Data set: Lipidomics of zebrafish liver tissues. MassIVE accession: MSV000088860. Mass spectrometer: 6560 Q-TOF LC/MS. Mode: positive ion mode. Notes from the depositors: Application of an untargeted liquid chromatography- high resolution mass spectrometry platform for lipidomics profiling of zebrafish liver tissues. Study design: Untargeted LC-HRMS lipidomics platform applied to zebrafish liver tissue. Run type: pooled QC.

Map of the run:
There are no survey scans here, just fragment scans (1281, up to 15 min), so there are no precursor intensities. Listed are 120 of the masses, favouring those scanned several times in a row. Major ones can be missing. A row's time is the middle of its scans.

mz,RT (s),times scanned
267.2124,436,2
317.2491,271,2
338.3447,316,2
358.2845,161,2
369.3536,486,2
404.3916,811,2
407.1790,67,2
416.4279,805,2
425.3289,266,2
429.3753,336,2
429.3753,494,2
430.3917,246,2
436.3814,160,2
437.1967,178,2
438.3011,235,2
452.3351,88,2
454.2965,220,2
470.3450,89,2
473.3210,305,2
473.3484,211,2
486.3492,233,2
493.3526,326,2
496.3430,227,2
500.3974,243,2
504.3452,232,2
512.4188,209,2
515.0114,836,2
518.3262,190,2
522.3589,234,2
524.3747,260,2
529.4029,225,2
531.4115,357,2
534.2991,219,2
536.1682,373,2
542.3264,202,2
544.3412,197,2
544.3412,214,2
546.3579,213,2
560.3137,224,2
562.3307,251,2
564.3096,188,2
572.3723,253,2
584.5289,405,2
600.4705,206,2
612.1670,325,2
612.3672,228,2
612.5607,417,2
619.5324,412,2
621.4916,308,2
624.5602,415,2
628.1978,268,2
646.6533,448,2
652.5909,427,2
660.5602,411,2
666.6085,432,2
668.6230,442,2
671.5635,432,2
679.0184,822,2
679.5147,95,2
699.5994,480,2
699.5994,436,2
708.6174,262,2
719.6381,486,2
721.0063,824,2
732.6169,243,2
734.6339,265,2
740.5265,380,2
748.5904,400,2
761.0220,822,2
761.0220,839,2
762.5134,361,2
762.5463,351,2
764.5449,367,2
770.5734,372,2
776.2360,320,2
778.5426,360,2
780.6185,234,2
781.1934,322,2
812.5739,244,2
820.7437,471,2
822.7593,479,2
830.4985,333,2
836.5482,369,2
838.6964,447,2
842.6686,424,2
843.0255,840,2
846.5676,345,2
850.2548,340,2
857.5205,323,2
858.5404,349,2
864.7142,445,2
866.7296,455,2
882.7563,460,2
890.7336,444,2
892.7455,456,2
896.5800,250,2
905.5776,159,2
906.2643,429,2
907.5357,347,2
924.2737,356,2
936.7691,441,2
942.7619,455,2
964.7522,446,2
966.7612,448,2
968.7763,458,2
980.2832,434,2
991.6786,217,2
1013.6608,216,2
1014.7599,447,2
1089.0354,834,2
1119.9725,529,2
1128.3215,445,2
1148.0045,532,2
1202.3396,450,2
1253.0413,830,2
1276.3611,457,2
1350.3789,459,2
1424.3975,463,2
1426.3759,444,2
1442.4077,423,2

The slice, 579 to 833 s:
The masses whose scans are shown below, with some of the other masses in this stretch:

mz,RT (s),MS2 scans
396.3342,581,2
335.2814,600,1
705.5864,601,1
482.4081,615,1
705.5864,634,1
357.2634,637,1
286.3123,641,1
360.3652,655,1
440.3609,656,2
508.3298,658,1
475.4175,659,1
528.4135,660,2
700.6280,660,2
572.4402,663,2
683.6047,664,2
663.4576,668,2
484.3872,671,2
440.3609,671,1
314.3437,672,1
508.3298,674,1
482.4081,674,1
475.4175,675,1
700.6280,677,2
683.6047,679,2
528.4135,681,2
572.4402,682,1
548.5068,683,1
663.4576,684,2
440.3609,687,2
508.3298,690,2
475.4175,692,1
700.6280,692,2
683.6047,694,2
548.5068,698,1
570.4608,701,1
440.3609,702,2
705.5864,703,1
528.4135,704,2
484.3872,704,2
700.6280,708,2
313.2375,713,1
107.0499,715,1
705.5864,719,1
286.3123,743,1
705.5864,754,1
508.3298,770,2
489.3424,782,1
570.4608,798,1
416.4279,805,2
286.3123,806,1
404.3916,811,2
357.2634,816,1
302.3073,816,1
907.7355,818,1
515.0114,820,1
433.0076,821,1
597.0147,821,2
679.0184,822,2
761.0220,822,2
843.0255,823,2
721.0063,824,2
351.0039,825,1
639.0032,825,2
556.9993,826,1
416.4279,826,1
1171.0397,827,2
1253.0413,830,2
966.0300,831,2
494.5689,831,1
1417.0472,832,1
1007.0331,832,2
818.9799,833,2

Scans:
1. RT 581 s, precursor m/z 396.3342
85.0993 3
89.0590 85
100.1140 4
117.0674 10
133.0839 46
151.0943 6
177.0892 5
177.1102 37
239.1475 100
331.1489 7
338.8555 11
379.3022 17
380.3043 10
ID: Ion C20H46NO6+, likely [M+NH4]+ of C20H42O6; structure open. This scan alone may not settle the call. (p = 0.90).
Structure candidates for C20H42O6 [M+NH4]+, most likely first:
2-[2-[2-[2-(2-decoxyethoxy)ethoxy]ethoxy]ethoxy]ethanol, CCCCCCCCCCOCCOCCOCCOCCOCCO 0.12
CCCCCCCCC(C)OCCOCCOCCOCCOCCO 0.12
CCCCCCC(C)CCOCCOCCOCCOCCOCCO 0.04
CCCCCCCC(CC)OCCOCCOCCOCCOCCO 0.03
something else 0.69
Peaks:
89.0590 = C4H9O2+
239.1475 = C10H23O6+

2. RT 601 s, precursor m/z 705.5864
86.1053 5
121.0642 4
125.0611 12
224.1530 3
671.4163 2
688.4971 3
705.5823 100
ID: Tentative composition C42H82NaO4S+. This ion alone may not settle the call.

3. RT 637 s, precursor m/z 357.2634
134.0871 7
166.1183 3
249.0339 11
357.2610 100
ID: Tentative composition C18H38NaO5+. This ion alone may not settle the call.

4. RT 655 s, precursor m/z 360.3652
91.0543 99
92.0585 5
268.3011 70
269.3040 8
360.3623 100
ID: [M]+ of C25H46N; a weak lead is Cetalkonium, CCCCCCCCCCCCCCCC[N+](C)(C)Cc1ccccc1 or something close to it. (p = 0.57). Class: Benzene and substituted derivatives. This scan alone may not settle the call.
Peaks:
91.0543 = C7H7+
360.3623 = C25H46N+ (precursor)

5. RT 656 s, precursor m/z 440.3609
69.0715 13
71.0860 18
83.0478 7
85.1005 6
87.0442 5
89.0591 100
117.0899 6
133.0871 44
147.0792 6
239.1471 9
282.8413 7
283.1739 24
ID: Ion C22H50NO7+, likely [M+NH4]+ of C22H46O7; structure open. (p = 0.91). Class: Organooxygen compounds. This scan alone may not settle the call.
Structure candidates for C22H46O7 [M+NH4]+, most likely first:
CCCCCCCCC(C)OCCOCCOCCOCCOCCOCCO (in silico) 0.08
CCCCCCCCCCOCCOCCOCCOCCOCCOCCO 0.07
CCCCCCC(CCC)OCCOCCOCCOCCOCCOCCO 0.04
CCCCCC(CCCC)OCCOCCOCCOCCOCCOCCO 0.03
something else 0.78
Peaks:
71.0860 = C5H11+
85.1005 = C6H13+
87.0442 = C4H7O2+
89.0591 = C4H9O2+
117.0899 = C6H13O2+
147.0792 = C10H11O+
283.1739 = C12H27O7+

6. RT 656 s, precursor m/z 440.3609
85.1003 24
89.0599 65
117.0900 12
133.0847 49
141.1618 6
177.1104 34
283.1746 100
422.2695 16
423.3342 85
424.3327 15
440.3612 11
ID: Ion C22H50NO7+, likely [M+NH4]+ of C22H46O7; structure open. (p = 0.90). Class: Organooxygen compounds. This scan alone may not settle the call.
Structure candidates for C22H46O7 [M+NH4]+, most likely first:
CCCCCCCCCCOCCOCCOCCOCCOCCOCCO 0.44
something else 0.56
Peaks:
85.1003 = C6H13+
89.0599 = C4H9O2+
117.0900 = C6H13O2+
133.0847 = C6H13O3+
283.1746 = C12H27O7+
440.3612 = C22H50NO7+ (precursor)

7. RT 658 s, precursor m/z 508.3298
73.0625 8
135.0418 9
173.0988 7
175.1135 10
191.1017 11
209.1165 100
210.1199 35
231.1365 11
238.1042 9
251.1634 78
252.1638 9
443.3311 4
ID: Ion C28H46NO7+, likely [M+NH4]+ of C28H42O7; structure open. (p = 0.91). Class: Benzene and substituted derivatives. This scan alone may not settle the call.
Peaks:
209.1165 = C12H17O3+
231.1365 = C15H19O2+
251.1634 = C15H23O3+

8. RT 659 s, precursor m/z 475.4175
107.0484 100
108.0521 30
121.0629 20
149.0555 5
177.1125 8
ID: Tentative composition C31H55O3+. (p = 0.84).
Structure candidates for C31H54O3 [M+H]+, most likely first:
CCCCCCCCCCCCCCCCCCCCCCOC(=O)CCc1ccc(O)cc1 (in silico) 0.09
octadecyl 2-[(4-hydroxyphenyl)methyl]-3,3-dimethylbutanoate, CCCCCCCCCCCCCCCCCCOC(=O)C(Cc1ccc(O)cc1)C(C)(C)C 0.08
2-(4-hydroxyphenyl)ethyl tricosanoate, CCCCCCCCCCCCCCCCCCCCCCC(=O)OCCc1ccc(O)cc1 0.05
octadecyl 2-[(4-hydroxyphenyl)methyl]hexanoate, CCCCCCCCCCCCCCCCCCOC(=O)C(CCCC)Cc1ccc(O)cc1 0.04
something else 0.74
Peaks:
107.0484 = C7H7O+

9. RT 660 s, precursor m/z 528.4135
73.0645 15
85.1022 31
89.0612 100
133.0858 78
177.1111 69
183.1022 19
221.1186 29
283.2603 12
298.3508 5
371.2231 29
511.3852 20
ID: Composition C26H58NO9+; not identified further. This scan alone may not settle the call.

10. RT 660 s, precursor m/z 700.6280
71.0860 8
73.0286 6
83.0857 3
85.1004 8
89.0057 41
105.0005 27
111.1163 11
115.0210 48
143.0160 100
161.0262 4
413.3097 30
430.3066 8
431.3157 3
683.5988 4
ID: Tentative composition C42H86NO4S+. (p = 0.58).
Peaks:
71.0860 = C5H11+
73.0286 = C3H5O2+
85.1004 = C6H13+
89.0057 = C3H5OS+
105.0005 = C3H5O2S+
111.1163 = C8H15+
115.0210 = C5H7OS+
143.0160 = C6H7O2S+
161.0262 = C6H9O3S+
683.5988 = C42H83O4S+

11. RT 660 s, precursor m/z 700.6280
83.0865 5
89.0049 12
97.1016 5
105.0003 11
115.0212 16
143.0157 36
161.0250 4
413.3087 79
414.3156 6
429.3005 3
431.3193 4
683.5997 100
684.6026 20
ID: Tentative composition C42H86NO4S+. (p = 0.53).
Structure candidates for C42H82O4S [M+NH4]+, most likely first:
octadecyl 3-(3-octadecoxy-3-oxopropyl)sulfanylpropanoate, CCCCCCCCCCCCCCCCCCOC(=O)CCSCCC(=O)OCCCCCCCCCCCCCCCCCC 0.44
something else 0.56
Peaks:
89.0049 = C3H5OS+
97.1016 = C7H13+
105.0003 = C3H5O2S+
115.0212 = C5H7OS+
143.0157 = C6H7O2S+
683.5997 = C42H83O4S+

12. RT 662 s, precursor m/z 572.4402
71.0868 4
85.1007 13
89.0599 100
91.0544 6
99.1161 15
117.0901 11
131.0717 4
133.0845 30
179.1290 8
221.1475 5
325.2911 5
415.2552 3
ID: [M+NH4]+ of C28H58O10; a weak lead is CCCCCCCCCCOCCOCCOCCOCCOCCOCCOCCOCCOCCO or something close to it. (p = 0.51).
Structure candidates for C28H58O10 [M+NH4]+, most likely first:
CCCCCCCCCCOCCOCCOCCOCCOCCOCCOCCOCCOCCO 0.29
something else 0.71
Peaks:
85.1007 = C6H13+
89.0599 = C4H9O2+
91.0544 = C7H7+
99.1161 = C7H15+
117.0901 = C6H13O2+

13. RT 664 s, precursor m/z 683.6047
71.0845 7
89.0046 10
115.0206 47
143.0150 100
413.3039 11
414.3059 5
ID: Ion C42H83O4S+, likely [M+H]+ of C42H82O4S; structure open. (p = 0.75).
Structure candidates for C42H82O4S [M+H]+, most likely first:
octadecyl 3-(3-octadecoxy-3-oxopropyl)sulfanylpropanoate, CCCCCCCCCCCCCCCCCCOC(=O)CCSCCC(=O)OCCCCCCCCCCCCCCCCCC 0.45
CC(C)CCCCCCCCCCCCCCCOC(=O)CCSCCC(=O)OCCCCCCCCCCCCCCCC(C)C 0.04
something else 0.51
Peaks:
71.0845 = C5H11+
89.0046 = C3H5OS+
115.0206 = C5H7OS+
143.0150 = C6H7O2S+

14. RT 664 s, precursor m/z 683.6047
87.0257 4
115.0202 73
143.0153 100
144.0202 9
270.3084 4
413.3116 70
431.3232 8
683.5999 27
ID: [M+H]+ of C42H82O4S; a weak lead is octadecyl 3-(3-octadecoxy-3-oxopropyl)sulfanylpropanoate, CCCCCCCCCCCCCCCCCCOC(=O)CCSCCC(=O)OCCCCCCCCCCCCCCCCCC or something close to it. (p = 0.61).
Peaks:
87.0257 = C4H7S+
115.0202 = C5H7OS+
143.0153 = C6H7O2S+
683.5999 = C42H83O4S+ (precursor)

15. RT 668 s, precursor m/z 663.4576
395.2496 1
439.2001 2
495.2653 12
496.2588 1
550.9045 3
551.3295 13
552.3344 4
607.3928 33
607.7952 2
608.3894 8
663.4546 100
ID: Composition C42H64O4P+; not identified further. This scan alone may not settle the call.

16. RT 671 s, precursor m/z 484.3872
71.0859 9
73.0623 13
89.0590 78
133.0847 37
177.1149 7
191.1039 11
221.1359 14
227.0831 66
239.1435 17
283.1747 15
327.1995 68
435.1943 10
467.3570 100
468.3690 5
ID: [M+NH4]+ of C24H50O8; a weak lead is CCCCCCCCCCOCCOCCOCCOCCOCCOCCOCCO or something close to it. (p = 0.51).
Structure candidates for C24H50O8 [M+NH4]+, most likely first:
CCCCCCCCCCOCCOCCOCCOCCOCCOCCOCCO 0.46
CCCCCC(CCC)COCCOCCOCCOCCOCCOCCOCCO 0.06
CC(C)CCCCCCCOCCOCCOCCOCCOCCOCCOCCO 0.03
something else 0.45
Peaks:
71.0859 = C5H11+
89.0590 = C4H9O2+
133.0847 = C6H13O3+
283.1747 = C12H27O7+
327.1995 = C14H31O8+
467.3570 = C24H51O8+

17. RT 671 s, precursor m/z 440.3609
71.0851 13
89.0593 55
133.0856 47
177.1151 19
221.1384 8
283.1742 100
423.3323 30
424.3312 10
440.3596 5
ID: [M+NH4]+ of C22H46O7; a weak lead is CCCCCCCCCCOCCOCCOCCOCCOCCOCCO or something close to it. (p = 0.51).
Structure candidates for C22H46O7 [M+NH4]+, most likely first:
CCCCCCCCCCOCCOCCOCCOCCOCCOCCO 0.42
CCCCCCCCC(C)OCCOCCOCCOCCOCCOCCO (in silico) 0.05
CCCCCC(CCC)COCCOCCOCCOCCOCCOCCO 0.05
something else 0.48
Peaks:
71.0851 = C5H11+
89.0593 = C4H9O2+
133.0856 = C6H13O3+
177.1151 = C11H15NO+•
221.1384 = C10H21O5+
283.1742 = C12H27O7+
423.3323 = C22H47O7+
440.3596 = C22H50NO7+ (precursor)

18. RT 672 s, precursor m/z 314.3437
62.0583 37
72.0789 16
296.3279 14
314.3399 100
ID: Tentative composition C20H44NO+.

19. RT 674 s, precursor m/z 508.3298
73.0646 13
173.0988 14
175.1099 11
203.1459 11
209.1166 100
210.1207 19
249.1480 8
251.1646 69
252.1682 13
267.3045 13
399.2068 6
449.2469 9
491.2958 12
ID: Ion C28H46NO7+, likely [M+NH4]+ of C28H42O7; structure open.

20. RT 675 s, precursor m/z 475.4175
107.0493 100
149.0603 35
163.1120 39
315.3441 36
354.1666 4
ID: Ion C31H55O3+, likely [M+H]+ of C31H54O3; structure open. (p = 0.70).
Structure candidates for C31H54O3 [M+H]+, most likely first:
octadecyl 3-(3-tert-butyl-4-hydroxyphenyl)propanoate, CCCCCCCCCCCCCCCCCCOC(=O)CCc1ccc(O)c(C(C)(C)C)c1 0.47
octadecyl 3-(2-tert-butyl-4-hydroxyphenyl)propanoate, CCCCCCCCCCCCCCCCCCOC(=O)CCc1ccc(O)cc1C(C)(C)C 0.08
octadecyl 3-(3-butan-2-yl-4-hydroxyphenyl)propanoate, CCCCCCCCCCCCCCCCCCOC(=O)CCc1ccc(O)c(C(C)CC)c1 0.03
something else 0.42
Peaks:
107.0493 = C7H7O+
149.0603 = C9H9O2+
163.1120 = C11H15O+

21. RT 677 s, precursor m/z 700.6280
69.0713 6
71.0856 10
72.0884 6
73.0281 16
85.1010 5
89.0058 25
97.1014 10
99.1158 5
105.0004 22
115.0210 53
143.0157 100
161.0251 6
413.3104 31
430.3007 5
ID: Tentative composition C42H86NO4S+. (p = 0.58).
Peaks:
71.0856 = C5H11+
73.0281 = C3H5O2+
85.1010 = C6H13+
89.0058 = C3H5OS+
97.1014 = C7H13+
99.1158 = C7H15+
105.0004 = C3H5O2S+
115.0210 = C5H7OS+
143.0157 = C6H7O2S+

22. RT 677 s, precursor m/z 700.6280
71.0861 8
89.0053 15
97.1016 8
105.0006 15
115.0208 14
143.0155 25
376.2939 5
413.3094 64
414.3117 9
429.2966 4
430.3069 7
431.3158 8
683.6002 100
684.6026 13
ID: Tentative composition C42H86NO4S+. (p = 0.53).
Structure candidates for C42H82O4S [M+NH4]+, most likely first:
octadecyl 3-(3-octadecoxy-3-oxopropyl)sulfanylpropanoate, CCCCCCCCCCCCCCCCCCOC(=O)CCSCCC(=O)OCCCCCCCCCCCCCCCCCC 0.44
something else 0.56
Peaks:
71.0861 = C5H11+
89.0053 = C3H5OS+
97.1016 = C7H13+
105.0006 = C3H5O2S+
115.0208 = C5H7OS+
143.0155 = C6H7O2S+
683.6002 = C42H83O4S+

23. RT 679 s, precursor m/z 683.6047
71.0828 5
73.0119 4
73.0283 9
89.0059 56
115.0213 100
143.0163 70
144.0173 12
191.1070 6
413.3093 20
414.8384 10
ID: Ion C42H83O4S+, likely [M+H]+ of C42H82O4S; structure open. (p = 0.73).
Structure candidates for C42H82O4S [M+H]+, most likely first:
octadecyl 3-(3-octadecoxy-3-oxopropyl)sulfanylpropanoate, CCCCCCCCCCCCCCCCCCOC(=O)CCSCCC(=O)OCCCCCCCCCCCCCCCCCC 0.45
CC(C)CCCCCCCCCCCCCCCOC(=O)CCSCCC(=O)OCCCCCCCCCCCCCCCC(C)C 0.04
something else 0.51
Peaks:
73.0283 = C3H5O2+
89.0059 = C3H5OS+
115.0213 = C5H7OS+
143.0163 = C6H7O2S+
191.1070 = C12H15O2+

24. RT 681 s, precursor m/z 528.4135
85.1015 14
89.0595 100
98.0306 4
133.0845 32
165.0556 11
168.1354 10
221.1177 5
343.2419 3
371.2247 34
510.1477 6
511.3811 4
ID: [M+NH4]+ of C26H54O9; a weak lead is CCCCCCCCCCOCCOCCOCCOCCOCCOCCOCCOCCO or something close to it. This scan alone may not settle the call. (p = 0.55).
Peaks:
85.1015 = C6H13+
89.0595 = C4H9O2+
221.1177 = C13H17O3+
511.3811 = C26H55O9+

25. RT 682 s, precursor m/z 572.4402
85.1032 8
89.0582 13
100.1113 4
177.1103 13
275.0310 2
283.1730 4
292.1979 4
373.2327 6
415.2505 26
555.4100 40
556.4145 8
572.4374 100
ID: Composition C28H62NO10+; not identified further. This scan alone may not settle the call.

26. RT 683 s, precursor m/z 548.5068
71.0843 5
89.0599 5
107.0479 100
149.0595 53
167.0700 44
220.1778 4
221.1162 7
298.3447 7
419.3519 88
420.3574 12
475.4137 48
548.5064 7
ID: [M+NH4]+ of C35H62O3; probably Irganox 1076, CCCCCCCCCCCCCCCCCCOC(=O)CCc1cc(C(C)(C)C)c(O)c(C(C)(C)C)c1 or a near isomer. (p = 0.72). Class: Fatty Acyls.
Peaks:
107.0479 = C7H7O+
149.0595 = C9H9O2+
167.0700 = C9H11O3+
221.1162 = C13H17O3+
419.3519 = C27H47O3+
475.4137 = C31H55O3+
548.5064 = C35H66NO3+ (precursor)

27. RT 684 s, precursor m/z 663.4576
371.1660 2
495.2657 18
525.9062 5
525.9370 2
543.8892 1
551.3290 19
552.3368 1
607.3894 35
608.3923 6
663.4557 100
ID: Likely Tris(2,4-di-tert-butylphenyl)phosphate, CC(C)(C)c1ccc(OP(=O)(Oc2ccc(C(C)(C)C)cc2C(C)(C)C)Oc2ccc(C(C)(C)C)cc2C(C)(C)C)c(C(C)(C)C)c1 (C42H63O4P, [M+H]+). (p = 0.86).
Structure candidates for C42H63O4P [M+H]+, most likely first:
Tris(2,4-di-tert-butylphenyl)phosphate, CC(C)(C)c1ccc(OP(=O)(Oc2ccc(C(C)(C)C)cc2C(C)(C)C)Oc2ccc(C(C)(C)C)cc2C(C)(C)C)c(C(C)(C)C)c1 0.86
something else 0.14
Peaks:
495.2657 = C30H40O4P+
551.3290 = C34H48O4P+
607.3894 = C38H56O4P+
663.4557 = C42H64O4P+ (precursor)

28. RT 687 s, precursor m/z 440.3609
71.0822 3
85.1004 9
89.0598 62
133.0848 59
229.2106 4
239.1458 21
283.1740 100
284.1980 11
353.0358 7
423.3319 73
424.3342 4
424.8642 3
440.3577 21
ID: [M+NH4]+ of C22H46O7; a weak lead is CCCCCCCCCCOCCOCCOCCOCCOCCOCCO or something close to it. (p = 0.51).
Structure candidates for C22H46O7 [M+NH4]+, most likely first:
CCCCCCCCCCOCCOCCOCCOCCOCCOCCO 0.42
CCCCCCCCC(C)OCCOCCOCCOCCOCCOCCO (in silico) 0.05
CCCCCC(CCC)COCCOCCOCCOCCOCCOCCO 0.05
something else 0.48
Peaks:
85.1004 = C6H13+
89.0598 = C4H9O2+
133.0848 = C6H13O3+
283.1740 = C12H27O7+
423.3319 = C22H47O7+
440.3577 = C22H50NO7+ (precursor)

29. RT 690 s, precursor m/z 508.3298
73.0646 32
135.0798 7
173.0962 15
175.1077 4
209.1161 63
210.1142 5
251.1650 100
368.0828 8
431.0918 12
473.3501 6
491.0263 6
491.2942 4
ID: Composition C28H46NO7+; not identified further. This scan alone may not settle the call.

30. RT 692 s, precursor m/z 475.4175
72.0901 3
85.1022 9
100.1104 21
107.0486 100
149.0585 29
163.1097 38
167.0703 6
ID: Composition C31H55O3+; not identified further. This scan alone may not settle the call. (p = 0.98).
Peaks:
107.0486 = C7H7O+
149.0585 = C9H9O2+
167.0703 = C9H11O3+

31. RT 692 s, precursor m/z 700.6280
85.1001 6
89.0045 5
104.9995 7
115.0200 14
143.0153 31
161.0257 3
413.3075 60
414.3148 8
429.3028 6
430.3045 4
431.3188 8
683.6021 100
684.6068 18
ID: Tentative composition C42H86NO4S+.

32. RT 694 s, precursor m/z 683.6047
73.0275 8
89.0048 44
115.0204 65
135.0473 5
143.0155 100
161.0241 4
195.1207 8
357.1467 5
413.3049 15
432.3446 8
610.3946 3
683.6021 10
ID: Ion C42H83O4S+, likely [M+H]+ of C42H82O4S; structure open. (p = 0.75).
Structure candidates for C42H82O4S [M+H]+, most likely first:
octadecyl 3-(3-octadecoxy-3-oxopropyl)sulfanylpropanoate, CCCCCCCCCCCCCCCCCCOC(=O)CCSCCC(=O)OCCCCCCCCCCCCCCCCCC 0.45
CC(C)CCCCCCCCCCCCCCCOC(=O)CCSCCC(=O)OCCCCCCCCCCCCCCCC(C)C 0.04
something else 0.51
Peaks:
73.0275 = C3H5O2+
89.0048 = C3H5OS+
115.0204 = C5H7OS+
135.0473 = C5H11O2S+
143.0155 = C6H7O2S+
195.1207 = C12H19S+
683.6021 = C42H83O4S+ (precursor)

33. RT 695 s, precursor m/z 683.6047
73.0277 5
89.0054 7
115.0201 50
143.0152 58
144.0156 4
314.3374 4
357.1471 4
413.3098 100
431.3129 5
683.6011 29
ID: Ion C42H83O4S+, likely [M+H]+ of C42H82O4S; structure open. This scan alone may not settle the call. (p = 0.71).
Structure candidates for C42H82O4S [M+H]+, most likely first:
octadecyl 3-(3-octadecoxy-3-oxopropyl)sulfanylpropanoate, CCCCCCCCCCCCCCCCCCOC(=O)CCSCCC(=O)OCCCCCCCCCCCCCCCCCC 0.28
CC(C)CCCCCCCCCCCCCCCOC(=O)CCSCCC(=O)OCCCCCCCCCCCCCCCC(C)C 0.03
something else 0.69
Peaks:
73.0277 = C3H5O2+
89.0054 = C3H5OS+
115.0201 = C5H7OS+
143.0152 = C6H7O2S+
683.6011 = C42H83O4S+ (precursor)

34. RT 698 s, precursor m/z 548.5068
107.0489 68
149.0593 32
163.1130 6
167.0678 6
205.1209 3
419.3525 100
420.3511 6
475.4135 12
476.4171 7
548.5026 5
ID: [M+NH4]+ of C35H62O3; probably Irganox 1076, CCCCCCCCCCCCCCCCCCOC(=O)CCc1cc(C(C)(C)C)c(O)c(C(C)(C)C)c1 or a near isomer. (p = 0.71).
Peaks:
107.0489 = C7H7O+
149.0593 = C9H9O2+
419.3525 = C27H47O3+
475.4135 = C31H55O3+
548.5026 = C35H66NO3+ (precursor)

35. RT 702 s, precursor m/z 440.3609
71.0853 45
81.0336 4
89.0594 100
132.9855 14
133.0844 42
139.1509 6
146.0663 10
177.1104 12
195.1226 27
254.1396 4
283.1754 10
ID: [M+NH4]+ of C22H46O7; a weak lead is CCCCCCCCCCOCCOCCOCCOCCOCCOCCO or something close to it. (p = 0.57).
Peaks:
71.0853 = C5H11+
89.0594 = C4H9O2+
195.1226 = C8H19O5+
283.1754 = C12H27O7+

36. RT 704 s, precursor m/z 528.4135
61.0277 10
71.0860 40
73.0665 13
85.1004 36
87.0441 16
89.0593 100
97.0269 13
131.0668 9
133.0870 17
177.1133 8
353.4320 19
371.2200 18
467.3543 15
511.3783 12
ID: [M+NH4]+ of C26H54O9; a weak lead is CCCCCCCCCCOCCOCCOCCOCCOCCOCCOCCOCCO or something close to it. This scan alone may not settle the call. (p = 0.53).
Peaks:
61.0277 = C2H5O2+
71.0860 = C5H11+
85.1004 = C6H13+
87.0441 = C4H7O2+
89.0593 = C4H9O2+

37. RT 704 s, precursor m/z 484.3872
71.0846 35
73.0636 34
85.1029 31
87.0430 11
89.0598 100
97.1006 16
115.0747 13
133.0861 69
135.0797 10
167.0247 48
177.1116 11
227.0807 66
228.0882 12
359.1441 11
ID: Ion C24H54NO8+, likely [M+NH4]+ of C24H50O8; structure open. This scan alone may not settle the call. (p = 0.93).
Structure candidates for C24H50O8 [M+NH4]+, most likely first:
CCCCCCCCCCOCCOCCOCCOCCOCCOCCOCCO 0.42
CCCCCC(CCC)COCCOCCOCCOCCOCCOCCOCCO 0.06
CC(C)CCCCCCCOCCOCCOCCOCCOCCOCCOCCO 0.03
something else 0.49
Peaks:
71.0846 = C5H11+
87.0430 = C4H7O2+
89.0598 = C4H9O2+
97.1006 = C7H13+
115.0747 = C6H11O2+
133.0861 = C6H13O3+
135.0797 = C9H11O+
177.1116 = C8H17O4+

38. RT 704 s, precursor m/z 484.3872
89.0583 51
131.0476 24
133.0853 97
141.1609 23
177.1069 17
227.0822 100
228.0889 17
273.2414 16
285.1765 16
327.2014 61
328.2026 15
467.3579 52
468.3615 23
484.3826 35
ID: Composition C24H54NO8+; not identified further. This scan alone may not settle the call.

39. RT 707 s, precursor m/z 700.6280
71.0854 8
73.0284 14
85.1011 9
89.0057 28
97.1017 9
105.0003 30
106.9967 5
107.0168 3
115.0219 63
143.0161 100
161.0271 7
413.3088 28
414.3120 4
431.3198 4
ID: Tentative composition C42H86NO4S+. (p = 0.58).
Peaks:
71.0854 = C5H11+
73.0284 = C3H5O2+
85.1011 = C6H13+
89.0057 = C3H5OS+
97.1017 = C7H13+
105.0003 = C3H5O2S+
115.0219 = C5H7OS+
143.0161 = C6H7O2S+
161.0271 = C6H9O3S+

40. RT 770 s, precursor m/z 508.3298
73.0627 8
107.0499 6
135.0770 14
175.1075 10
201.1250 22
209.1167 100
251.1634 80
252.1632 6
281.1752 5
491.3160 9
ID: Ion C28H46NO7+, likely [M+NH4]+ of C28H42O7; structure open. This scan alone may not settle the call. (p = 0.92).
Structure candidates for C28H42O7 [M+NH4]+, most likely first:
COCC(C)OCC(O)COc1ccc(C(C)(C)c2ccc(OCC(O)COC(C)C)cc2)cc1 (in silico) 0.14
something else 0.86
Peaks:
209.1167 = C12H17O3+
251.1634 = C15H23O3+
281.1752 = C16H25O4+

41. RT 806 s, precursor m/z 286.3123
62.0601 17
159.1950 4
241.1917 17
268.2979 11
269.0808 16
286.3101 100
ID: Ion C18H40NO+, likely [M+H]+ of C18H39NO; structure open.

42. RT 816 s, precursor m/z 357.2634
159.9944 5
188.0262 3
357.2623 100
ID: Tentative composition C18H38NaO5+. This ion alone may not settle the call.

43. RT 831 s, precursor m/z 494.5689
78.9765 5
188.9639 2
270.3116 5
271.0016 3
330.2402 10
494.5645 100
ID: Tentative composition C34H72N+.

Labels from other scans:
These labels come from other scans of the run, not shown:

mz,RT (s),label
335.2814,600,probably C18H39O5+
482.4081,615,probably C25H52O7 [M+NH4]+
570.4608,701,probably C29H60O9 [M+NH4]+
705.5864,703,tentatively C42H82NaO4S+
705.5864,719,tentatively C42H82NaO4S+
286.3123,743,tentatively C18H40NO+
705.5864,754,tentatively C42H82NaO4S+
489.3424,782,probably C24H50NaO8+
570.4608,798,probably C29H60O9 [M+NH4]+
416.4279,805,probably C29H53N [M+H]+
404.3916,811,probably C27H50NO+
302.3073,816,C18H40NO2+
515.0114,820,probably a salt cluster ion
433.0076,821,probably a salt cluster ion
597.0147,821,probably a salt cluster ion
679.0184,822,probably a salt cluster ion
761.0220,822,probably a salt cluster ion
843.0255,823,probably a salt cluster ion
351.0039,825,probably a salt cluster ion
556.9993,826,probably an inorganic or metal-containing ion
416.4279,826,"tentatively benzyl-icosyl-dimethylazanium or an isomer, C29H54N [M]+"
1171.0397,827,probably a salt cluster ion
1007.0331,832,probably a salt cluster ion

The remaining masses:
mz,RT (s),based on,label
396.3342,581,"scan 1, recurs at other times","probably C20H42O6 [M+NH4]+ (perhaps background, or a peak's tail)"
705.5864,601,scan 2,tentatively C42H82NaO4S+
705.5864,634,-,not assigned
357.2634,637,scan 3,tentatively C18H38NaO5+
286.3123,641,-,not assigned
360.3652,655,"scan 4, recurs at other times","tentatively Cetalkonium or an isomer, C25H46N [M]+, usually a lab contaminant (perhaps background, or a peak's tail)"
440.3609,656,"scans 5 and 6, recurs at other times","probably C22H46O7 [M+NH4]+ (perhaps background, or a peak's tail)"
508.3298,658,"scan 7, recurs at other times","probably C28H42O7 [M+NH4]+ (perhaps background, or a peak's tail)"
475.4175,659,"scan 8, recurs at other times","tentatively C31H55O3+ (perhaps background, or a peak's tail)"
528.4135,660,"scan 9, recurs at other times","probably C26H58NO9+ (perhaps background, or a peak's tail)"
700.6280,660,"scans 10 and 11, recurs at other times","tentatively C42H86NO4S+ (perhaps background, or a peak's tail)"
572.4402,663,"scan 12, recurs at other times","tentatively CCCCCCCCCCOCCOCCOCCOCCOCCOCCOCCOCCOCCO or an isomer, C28H58O10 [M+NH4]+, usually a lab contaminant (perhaps background, or a peak's tail)"
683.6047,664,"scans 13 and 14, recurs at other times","tentatively octadecyl 3-(3-octadecoxy-3-oxopropyl)sulfanylpropanoate or an isomer, C42H82O4S [M+H]+, usually a lab contaminant (perhaps background, or a peak's tail)"
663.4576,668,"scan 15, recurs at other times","probably C42H64O4P+ (perhaps background, or a peak's tail)"
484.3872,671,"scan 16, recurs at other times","tentatively CCCCCCCCCCOCCOCCOCCOCCOCCOCCOCCO or an isomer, C24H50O8 [M+NH4]+, usually a lab contaminant (perhaps background, or a peak's tail)"
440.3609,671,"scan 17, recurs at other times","tentatively CCCCCCCCCCOCCOCCOCCOCCOCCOCCO or an isomer, C22H46O7 [M+NH4]+, usually a lab contaminant (perhaps background, or a peak's tail)"
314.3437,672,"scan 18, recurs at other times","tentatively C20H44NO+ (perhaps background, or a peak's tail)"
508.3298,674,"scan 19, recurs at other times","probably C28H42O7 [M+NH4]+ (perhaps background, or a peak's tail)"
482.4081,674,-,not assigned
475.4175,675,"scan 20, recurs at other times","probably C31H54O3 [M+H]+ (perhaps background, or a peak's tail)"
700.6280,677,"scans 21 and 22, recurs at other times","tentatively C42H86NO4S+ (perhaps background, or a peak's tail)"
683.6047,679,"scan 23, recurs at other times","probably C42H82O4S [M+H]+ (perhaps background, or a peak's tail)"
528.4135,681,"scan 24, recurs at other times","tentatively CCCCCCCCCCOCCOCCOCCOCCOCCOCCOCCOCCO or an isomer, C26H54O9 [M+NH4]+, usually a lab contaminant (perhaps background, or a peak's tail)"
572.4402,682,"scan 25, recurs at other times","probably C28H62NO10+ (perhaps background, or a peak's tail)"
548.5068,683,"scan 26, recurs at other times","likely Irganox 1076 or an isomer, C35H62O3 [M+NH4]+, usually a lab contaminant (perhaps background, or a peak's tail)"
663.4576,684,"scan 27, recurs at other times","likely Tris(2,4-di-tert-butylphenyl)phosphate, C42H63O4P [M+H]+, usually a lab contaminant (perhaps background, or a peak's tail)"
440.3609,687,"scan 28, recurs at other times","tentatively CCCCCCCCCCOCCOCCOCCOCCOCCOCCO or an isomer, C22H46O7 [M+NH4]+, usually a lab contaminant (perhaps background, or a peak's tail)"
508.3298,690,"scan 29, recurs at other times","probably C28H46NO7+ (perhaps background, or a peak's tail)"
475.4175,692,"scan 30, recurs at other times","probably C31H55O3+ (perhaps background, or a peak's tail)"
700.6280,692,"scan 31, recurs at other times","tentatively C42H86NO4S+ (perhaps background, or a peak's tail)"
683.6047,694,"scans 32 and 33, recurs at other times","probably C42H82O4S [M+H]+ (perhaps background, or a peak's tail)"
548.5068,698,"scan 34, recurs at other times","likely Irganox 1076 or an isomer, C35H62O3 [M+NH4]+, usually a lab contaminant (perhaps background, or a peak's tail)"
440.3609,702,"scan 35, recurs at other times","tentatively CCCCCCCCCCOCCOCCOCCOCCOCCOCCO or an isomer, C22H46O7 [M+NH4]+, usually a lab contaminant (perhaps background, or a peak's tail)"
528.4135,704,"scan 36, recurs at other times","tentatively CCCCCCCCCCOCCOCCOCCOCCOCCOCCOCCOCCO or an isomer, C26H54O9 [M+NH4]+, usually a lab contaminant (perhaps background, or a peak's tail)"
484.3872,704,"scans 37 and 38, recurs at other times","probably C24H50O8 [M+NH4]+ (perhaps background, or a peak's tail)"
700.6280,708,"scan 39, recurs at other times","tentatively C42H86NO4S+ (perhaps background, or a peak's tail)"
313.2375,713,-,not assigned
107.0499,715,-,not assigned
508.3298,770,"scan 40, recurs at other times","probably C28H42O7 [M+NH4]+ (perhaps background, or a peak's tail)"
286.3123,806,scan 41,probably C18H39NO [M+H]+
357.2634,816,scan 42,tentatively C18H38NaO5+
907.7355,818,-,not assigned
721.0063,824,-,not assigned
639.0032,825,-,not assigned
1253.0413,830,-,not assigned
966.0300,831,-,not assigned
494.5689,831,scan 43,tentatively C34H72N+
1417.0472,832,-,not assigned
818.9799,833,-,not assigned